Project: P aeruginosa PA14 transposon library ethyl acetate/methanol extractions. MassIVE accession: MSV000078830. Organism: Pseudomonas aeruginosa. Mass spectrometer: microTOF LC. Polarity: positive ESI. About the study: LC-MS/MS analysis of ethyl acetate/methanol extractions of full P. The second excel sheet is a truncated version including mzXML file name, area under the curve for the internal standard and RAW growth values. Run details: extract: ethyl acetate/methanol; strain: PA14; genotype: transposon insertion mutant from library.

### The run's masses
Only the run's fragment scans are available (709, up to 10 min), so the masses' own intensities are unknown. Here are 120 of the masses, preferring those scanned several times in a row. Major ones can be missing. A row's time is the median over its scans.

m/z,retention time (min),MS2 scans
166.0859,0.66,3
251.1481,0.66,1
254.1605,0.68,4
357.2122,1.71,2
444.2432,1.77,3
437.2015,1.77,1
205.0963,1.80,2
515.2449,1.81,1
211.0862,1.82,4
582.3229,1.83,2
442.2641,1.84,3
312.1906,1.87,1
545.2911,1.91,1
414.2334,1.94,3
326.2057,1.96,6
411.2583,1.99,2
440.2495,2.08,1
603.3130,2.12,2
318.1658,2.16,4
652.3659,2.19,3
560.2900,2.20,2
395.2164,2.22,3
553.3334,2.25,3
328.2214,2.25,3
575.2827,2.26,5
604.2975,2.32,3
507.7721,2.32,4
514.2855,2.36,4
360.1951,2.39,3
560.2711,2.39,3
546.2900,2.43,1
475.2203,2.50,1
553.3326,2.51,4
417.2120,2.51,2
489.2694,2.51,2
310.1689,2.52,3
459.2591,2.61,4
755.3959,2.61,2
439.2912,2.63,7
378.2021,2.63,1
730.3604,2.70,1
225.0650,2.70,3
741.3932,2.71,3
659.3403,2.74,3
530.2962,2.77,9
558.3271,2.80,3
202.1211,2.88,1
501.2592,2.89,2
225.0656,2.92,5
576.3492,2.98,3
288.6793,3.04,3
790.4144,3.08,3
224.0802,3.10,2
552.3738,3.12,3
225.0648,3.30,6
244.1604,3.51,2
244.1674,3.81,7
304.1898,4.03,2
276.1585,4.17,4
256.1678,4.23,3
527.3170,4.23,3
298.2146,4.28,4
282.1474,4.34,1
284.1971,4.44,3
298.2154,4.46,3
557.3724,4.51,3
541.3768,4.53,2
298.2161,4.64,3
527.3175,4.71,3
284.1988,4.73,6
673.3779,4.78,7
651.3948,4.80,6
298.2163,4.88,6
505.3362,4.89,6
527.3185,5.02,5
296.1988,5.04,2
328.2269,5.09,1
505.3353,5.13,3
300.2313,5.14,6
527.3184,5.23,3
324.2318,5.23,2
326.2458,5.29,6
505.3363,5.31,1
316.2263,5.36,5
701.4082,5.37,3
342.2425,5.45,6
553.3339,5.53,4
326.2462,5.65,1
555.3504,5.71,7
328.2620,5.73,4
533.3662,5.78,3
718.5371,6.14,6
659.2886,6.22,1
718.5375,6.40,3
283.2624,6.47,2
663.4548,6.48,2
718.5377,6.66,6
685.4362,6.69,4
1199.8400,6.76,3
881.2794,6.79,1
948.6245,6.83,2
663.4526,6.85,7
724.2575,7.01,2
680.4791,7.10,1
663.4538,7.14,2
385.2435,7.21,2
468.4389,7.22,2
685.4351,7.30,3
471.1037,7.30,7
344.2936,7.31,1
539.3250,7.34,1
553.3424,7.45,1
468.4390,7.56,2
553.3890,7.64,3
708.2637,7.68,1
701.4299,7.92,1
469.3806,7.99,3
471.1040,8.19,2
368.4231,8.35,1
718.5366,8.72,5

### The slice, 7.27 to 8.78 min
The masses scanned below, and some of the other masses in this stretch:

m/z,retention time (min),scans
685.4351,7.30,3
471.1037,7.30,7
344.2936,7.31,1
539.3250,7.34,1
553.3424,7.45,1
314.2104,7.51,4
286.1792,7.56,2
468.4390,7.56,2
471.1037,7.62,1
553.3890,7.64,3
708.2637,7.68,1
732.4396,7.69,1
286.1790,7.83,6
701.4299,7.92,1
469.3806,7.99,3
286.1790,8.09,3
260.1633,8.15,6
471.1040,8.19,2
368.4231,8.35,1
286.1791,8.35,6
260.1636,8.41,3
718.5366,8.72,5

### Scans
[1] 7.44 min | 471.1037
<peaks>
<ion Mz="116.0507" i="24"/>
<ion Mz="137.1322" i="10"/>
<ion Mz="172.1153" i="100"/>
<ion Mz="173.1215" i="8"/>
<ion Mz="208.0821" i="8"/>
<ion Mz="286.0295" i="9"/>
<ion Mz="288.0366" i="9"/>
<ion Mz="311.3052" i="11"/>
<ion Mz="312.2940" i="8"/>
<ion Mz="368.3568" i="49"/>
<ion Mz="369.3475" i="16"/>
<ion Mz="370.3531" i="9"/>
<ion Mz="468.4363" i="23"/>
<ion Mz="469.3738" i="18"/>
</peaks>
Tentative composition C26H16N4NaO4+. Another ion of the same compound would help confirm this. Some main peaks are unassigned, so the spectrum may be mixed.

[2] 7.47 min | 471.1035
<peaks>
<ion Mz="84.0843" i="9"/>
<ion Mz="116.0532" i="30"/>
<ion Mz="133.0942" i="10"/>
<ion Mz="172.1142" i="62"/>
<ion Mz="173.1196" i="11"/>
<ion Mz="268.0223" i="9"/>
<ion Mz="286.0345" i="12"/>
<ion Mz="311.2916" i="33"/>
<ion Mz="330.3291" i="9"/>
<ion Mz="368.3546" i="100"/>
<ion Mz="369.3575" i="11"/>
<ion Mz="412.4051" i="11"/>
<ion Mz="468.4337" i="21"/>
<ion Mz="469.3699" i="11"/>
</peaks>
Tentative composition C26H16N4NaO4+. Another ion of the same compound would help confirm this. Some main peaks are unassigned, so the spectrum may be mixed.

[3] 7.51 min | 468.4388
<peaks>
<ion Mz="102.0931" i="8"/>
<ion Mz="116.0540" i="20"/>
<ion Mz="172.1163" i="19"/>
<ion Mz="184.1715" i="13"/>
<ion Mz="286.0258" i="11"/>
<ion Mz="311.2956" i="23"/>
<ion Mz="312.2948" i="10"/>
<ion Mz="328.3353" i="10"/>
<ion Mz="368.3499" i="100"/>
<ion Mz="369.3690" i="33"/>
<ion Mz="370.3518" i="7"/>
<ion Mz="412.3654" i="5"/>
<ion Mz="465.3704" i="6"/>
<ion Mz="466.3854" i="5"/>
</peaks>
[M+H]+ of C29H57NO3; a weak lead is CCCCCCCCCCCCCCCCCC(=O)OCCN1C(C)(C)CC(O)CC1(C)C or something close to it. This scan alone may not settle the call. Estimated probability 0.56.
Fragment ions:
- 102.0931 = C5H12NO+
- 184.1715 = C11H22NO+
- 311.2956 = C20H39O2+
- 368.3499 = C23H46NO2+
- 369.3690 = C24H49O2+ (loss of C5H9NO)

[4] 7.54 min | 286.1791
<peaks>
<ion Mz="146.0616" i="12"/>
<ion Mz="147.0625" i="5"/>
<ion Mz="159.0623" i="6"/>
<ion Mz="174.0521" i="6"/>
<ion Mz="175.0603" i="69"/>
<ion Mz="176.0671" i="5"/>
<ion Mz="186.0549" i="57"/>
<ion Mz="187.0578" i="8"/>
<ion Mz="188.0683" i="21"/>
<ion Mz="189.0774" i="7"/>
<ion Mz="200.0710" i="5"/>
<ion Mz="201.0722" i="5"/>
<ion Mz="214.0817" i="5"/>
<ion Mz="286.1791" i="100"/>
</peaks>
Tentative composition C18H24NO2+. This scan alone may not settle the call.

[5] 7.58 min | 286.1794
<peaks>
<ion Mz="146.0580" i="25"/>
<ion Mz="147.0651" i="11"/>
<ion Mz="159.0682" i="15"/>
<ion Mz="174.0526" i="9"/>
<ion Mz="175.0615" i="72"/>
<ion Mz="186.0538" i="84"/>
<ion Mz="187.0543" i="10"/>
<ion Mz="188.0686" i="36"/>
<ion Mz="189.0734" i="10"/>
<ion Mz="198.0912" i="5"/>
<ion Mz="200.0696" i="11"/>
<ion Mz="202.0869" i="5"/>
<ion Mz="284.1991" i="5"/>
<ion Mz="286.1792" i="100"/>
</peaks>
Likely calcium adduct ion: CaC15H29NNa+. Estimated probability 0.79.

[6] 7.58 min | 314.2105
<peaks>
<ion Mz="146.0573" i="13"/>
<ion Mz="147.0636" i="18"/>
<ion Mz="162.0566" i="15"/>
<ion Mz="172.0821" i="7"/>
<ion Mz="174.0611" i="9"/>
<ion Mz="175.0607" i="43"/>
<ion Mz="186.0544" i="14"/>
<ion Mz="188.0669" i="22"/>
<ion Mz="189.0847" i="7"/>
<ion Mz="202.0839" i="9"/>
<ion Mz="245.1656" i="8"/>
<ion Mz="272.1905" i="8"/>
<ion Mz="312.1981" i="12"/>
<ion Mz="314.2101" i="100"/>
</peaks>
Tentative composition C20H28NO2+.

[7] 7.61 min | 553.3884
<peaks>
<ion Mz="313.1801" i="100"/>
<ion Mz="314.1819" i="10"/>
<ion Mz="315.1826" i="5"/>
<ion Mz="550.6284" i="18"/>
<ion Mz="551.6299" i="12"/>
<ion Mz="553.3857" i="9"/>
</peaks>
Tentative composition C30H58NaO5S+. Estimated probability 0.71.
Possible structures for C30H58O5S [M+Na]+ (probability):
- Didodecyl 3,3'-sulphinylbispropionate, CCCCCCCCCCCCOC(=O)CC[S+]([O-])CCC(=O)OCCCCCCCCCCCC 0.37
- not listed 0.63

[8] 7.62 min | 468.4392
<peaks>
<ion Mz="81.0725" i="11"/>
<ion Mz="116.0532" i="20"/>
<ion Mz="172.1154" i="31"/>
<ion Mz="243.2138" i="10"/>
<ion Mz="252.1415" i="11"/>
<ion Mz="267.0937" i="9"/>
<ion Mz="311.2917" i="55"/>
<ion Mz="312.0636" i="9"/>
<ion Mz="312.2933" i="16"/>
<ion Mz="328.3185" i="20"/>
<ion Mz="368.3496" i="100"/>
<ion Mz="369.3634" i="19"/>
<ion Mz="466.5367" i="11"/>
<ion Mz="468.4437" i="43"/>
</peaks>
[M+H]+ of C29H57NO3; a weak lead is CCCCCCCCCCCCCCCCCC(=O)OCCN1C(C)(C)CC(O)CC1(C)C or something close to it. Estimated probability 0.65. Class: Fatty Acyls. This scan alone may not settle the call.
Fragment ions:
- 311.2917 = C20H39O2+
- 328.3185 = C20H42NO2+
- 368.3496 = C23H46NO2+
- 468.4437 = C29H58NO3+ (precursor)

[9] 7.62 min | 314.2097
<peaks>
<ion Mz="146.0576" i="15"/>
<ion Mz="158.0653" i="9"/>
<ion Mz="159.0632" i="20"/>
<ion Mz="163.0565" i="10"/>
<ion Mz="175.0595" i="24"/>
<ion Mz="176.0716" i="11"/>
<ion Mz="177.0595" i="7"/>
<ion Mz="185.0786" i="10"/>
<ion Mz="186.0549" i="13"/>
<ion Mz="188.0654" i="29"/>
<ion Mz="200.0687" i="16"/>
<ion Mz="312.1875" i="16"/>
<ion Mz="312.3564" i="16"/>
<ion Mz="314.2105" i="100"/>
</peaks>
Tentative composition C20H28NO2+.

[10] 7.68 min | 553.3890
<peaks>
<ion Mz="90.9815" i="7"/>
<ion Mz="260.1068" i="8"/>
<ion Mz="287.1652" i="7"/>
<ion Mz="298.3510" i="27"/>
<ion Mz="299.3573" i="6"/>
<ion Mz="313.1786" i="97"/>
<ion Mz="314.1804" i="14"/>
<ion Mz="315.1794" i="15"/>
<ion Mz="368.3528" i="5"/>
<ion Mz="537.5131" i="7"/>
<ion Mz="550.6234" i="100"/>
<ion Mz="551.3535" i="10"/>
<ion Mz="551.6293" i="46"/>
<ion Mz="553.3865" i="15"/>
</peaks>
Tentative composition C30H58NaO5S+. Another ion of the same compound would help confirm this. Some main peaks are unassigned, so the spectrum may be mixed.

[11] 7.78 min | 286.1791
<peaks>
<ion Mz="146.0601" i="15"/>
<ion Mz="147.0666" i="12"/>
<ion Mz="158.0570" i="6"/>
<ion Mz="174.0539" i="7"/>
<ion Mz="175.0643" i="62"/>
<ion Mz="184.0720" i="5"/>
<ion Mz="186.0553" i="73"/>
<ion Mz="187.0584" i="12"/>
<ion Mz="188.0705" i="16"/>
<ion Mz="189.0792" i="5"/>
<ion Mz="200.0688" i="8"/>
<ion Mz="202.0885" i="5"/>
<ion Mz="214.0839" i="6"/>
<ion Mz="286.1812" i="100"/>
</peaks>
Likely calcium adduct ion: CaC15H29NNa+. Estimated probability 0.79.

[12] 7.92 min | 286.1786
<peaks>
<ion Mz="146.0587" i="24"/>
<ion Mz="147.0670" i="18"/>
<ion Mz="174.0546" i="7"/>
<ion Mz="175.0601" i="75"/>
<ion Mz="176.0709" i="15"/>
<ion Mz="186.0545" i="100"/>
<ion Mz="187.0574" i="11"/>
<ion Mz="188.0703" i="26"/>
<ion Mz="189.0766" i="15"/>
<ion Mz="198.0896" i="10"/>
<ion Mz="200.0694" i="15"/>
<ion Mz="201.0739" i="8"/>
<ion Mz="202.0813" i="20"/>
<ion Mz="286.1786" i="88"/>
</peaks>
Likely calcium adduct ion: CaC15H29NNa+. Estimated probability 0.79.

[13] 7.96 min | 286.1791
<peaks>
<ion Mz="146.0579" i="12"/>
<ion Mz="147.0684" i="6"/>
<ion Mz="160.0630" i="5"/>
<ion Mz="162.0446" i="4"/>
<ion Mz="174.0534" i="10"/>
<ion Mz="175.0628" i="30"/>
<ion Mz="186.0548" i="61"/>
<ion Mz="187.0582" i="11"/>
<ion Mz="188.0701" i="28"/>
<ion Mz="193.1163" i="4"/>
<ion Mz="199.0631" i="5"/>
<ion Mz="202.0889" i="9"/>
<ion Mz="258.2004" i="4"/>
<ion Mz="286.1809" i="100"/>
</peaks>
Likely calcium adduct ion: CaC15H29NNa+. Estimated probability 0.79.

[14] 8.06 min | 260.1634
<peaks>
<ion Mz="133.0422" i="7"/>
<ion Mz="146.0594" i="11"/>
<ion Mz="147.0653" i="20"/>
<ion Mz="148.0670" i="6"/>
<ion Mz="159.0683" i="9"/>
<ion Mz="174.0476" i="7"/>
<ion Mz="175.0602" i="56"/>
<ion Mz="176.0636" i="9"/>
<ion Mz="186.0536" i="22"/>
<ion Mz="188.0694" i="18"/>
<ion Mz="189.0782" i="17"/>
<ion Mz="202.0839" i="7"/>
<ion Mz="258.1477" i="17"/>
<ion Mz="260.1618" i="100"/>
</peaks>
Likely formula C16H21NO2 ([M+H]+, ion C16H22NO2+).

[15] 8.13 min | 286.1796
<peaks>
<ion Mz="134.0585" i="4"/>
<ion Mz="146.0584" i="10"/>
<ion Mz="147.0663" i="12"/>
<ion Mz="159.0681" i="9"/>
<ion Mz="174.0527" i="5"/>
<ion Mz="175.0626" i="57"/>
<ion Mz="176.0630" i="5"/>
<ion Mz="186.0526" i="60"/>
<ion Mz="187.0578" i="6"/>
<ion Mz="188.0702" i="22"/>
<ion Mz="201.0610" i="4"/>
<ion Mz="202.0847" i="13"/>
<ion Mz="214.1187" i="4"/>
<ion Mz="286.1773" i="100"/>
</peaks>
Likely calcium adduct ion: CaC15H29NNa+. Estimated probability 0.79.

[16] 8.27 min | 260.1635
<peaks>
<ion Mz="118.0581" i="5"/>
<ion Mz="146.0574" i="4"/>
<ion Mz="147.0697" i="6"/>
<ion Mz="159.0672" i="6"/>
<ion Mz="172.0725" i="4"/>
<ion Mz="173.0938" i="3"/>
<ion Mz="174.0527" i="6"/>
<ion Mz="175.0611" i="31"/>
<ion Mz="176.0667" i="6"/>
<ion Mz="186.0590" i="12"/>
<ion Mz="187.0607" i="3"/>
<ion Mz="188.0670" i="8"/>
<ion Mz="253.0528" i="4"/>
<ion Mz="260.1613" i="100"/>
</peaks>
Tentative composition C16H22NO2+. This scan alone may not settle the call.

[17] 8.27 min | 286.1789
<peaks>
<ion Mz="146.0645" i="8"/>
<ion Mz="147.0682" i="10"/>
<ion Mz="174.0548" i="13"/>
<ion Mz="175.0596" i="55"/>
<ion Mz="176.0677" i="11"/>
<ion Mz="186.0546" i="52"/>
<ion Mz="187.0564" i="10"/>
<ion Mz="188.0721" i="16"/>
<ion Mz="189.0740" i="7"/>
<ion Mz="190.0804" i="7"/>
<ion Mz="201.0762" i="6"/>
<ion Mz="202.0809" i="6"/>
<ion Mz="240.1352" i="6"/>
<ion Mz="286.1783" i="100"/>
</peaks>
Tentative composition C18H24NO2+. This scan alone may not settle the call.

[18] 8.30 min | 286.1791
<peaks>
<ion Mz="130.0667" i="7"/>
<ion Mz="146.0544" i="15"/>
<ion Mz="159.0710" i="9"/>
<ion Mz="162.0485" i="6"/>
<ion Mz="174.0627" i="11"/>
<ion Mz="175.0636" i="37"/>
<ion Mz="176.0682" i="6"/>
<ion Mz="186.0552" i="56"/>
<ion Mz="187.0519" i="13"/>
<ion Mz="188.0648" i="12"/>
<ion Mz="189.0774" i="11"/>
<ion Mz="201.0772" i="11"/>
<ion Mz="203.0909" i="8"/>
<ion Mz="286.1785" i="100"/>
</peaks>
Tentative composition C18H24NO2+. This scan alone may not settle the call. Estimated probability 0.87.
Possible structures for C18H23NO2 [M+H]+ (probability):
- 1-hydroxy-2-(non-1-en-1-yl)quinolin-4-one, CCCCCCCC=Cc1cc(=O)c2ccccc2n1O 0.12
- CCCCCCCC=Cc1[nH]c2ccccc2c(=O)c1O (in silico) 0.06
- 3-(3-cyclohexylpropyl)-4-hydroxy-1H-quinolin-2-one, O=c1[nH]c2ccccc2c(O)c1CCCC1CCCCC1 0.03
- not listed 0.79
Fragment ions:
- 130.0667 = C9H8N+
- 186.0552 = C11H8NO2+
- 286.1785 = C18H24NO2+ (precursor)

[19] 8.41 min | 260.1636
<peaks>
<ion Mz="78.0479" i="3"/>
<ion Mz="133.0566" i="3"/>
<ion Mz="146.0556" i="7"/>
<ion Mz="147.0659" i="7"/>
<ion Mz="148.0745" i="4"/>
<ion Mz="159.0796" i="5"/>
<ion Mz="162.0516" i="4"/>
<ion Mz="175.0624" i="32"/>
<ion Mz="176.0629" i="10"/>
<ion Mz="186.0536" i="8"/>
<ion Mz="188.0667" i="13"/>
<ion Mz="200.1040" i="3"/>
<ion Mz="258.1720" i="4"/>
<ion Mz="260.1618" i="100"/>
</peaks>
Tentative composition C16H22NO2+. This scan alone may not settle the call.

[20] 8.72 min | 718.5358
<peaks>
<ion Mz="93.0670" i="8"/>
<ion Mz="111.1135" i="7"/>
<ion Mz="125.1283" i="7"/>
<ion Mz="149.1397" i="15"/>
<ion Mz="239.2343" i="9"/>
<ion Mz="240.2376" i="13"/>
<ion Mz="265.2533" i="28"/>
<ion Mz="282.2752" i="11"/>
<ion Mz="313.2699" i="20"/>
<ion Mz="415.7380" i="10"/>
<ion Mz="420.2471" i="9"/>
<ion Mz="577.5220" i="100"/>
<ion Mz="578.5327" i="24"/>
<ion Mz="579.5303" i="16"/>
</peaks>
Likely the lipid PE 34:1 (C39H76NO8P, [M+H]+). Estimated probability 0.75.
Fragment ions:
- 239.2343 = C16H31O+
- 265.2533 = C18H33O+
- 313.2699 = C19H37O3+
- 420.2471 = C20H39NO6P+
- 577.5220 = C37H69O4+
- 578.5327 = C33H73NO4P+

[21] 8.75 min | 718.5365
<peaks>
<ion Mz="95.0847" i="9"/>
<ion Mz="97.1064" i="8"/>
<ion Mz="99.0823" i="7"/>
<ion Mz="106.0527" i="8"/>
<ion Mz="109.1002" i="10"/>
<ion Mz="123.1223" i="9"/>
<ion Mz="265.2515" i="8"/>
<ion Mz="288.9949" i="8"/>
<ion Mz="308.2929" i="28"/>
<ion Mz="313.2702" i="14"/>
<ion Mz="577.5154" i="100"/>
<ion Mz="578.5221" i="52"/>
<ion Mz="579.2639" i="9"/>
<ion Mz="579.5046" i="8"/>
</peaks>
Likely formula C39H76NO8P ([M+H]+, ion C39H77NO8P+). Estimated probability 0.97.
Fragment ions:
- 95.0847 = C7H11+
- 99.0823 = C6H11O+
- 109.1002 = C8H13+
- 265.2515 = C18H33O+
- 308.2929 = C20H38NO+
- 313.2702 = C19H37O3+
- 577.5154 = C37H69O4+
- 578.5221 = C33H73NO4P+

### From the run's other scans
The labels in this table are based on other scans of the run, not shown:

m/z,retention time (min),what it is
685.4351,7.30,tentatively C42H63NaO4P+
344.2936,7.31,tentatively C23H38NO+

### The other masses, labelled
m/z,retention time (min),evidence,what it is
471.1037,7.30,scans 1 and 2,tentatively C26H16N4NaO4+ (the spectrum may be mixed)
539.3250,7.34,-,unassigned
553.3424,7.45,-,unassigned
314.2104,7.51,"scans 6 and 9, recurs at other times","tentatively C20H28NO2+ (perhaps background, or a peak's tail)"
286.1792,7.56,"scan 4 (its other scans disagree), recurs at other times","tentatively C18H24NO2+ (perhaps background, or a peak's tail)"
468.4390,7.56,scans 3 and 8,"tentatively CCCCCCCCCCCCCCCCCC(=O)OCCN1C(C)(C)CC(O)CC1(C)C or an isomer, C29H57NO3 [M+H]+, usually a lab contaminant"
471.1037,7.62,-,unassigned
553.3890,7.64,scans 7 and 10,tentatively C30H58NaO5S+
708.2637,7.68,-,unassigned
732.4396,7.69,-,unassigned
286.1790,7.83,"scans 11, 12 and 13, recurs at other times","probably a calcium adduct ion (perhaps background, or a peak's tail)"
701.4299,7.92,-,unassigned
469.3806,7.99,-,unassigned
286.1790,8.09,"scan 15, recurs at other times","probably a calcium adduct ion (perhaps background, or a peak's tail)"
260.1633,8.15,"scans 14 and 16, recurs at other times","probably C16H21NO2 [M+H]+ (perhaps background, or a peak's tail)"
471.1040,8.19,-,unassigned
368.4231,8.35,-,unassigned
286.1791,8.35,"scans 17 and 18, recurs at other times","tentatively C18H24NO2+ (perhaps background, or a peak's tail)"
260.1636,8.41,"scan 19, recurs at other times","tentatively C16H22NO2+ (perhaps background, or a peak's tail)"
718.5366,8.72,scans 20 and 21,"likely PE 34:1, C39H76NO8P [M+H]+"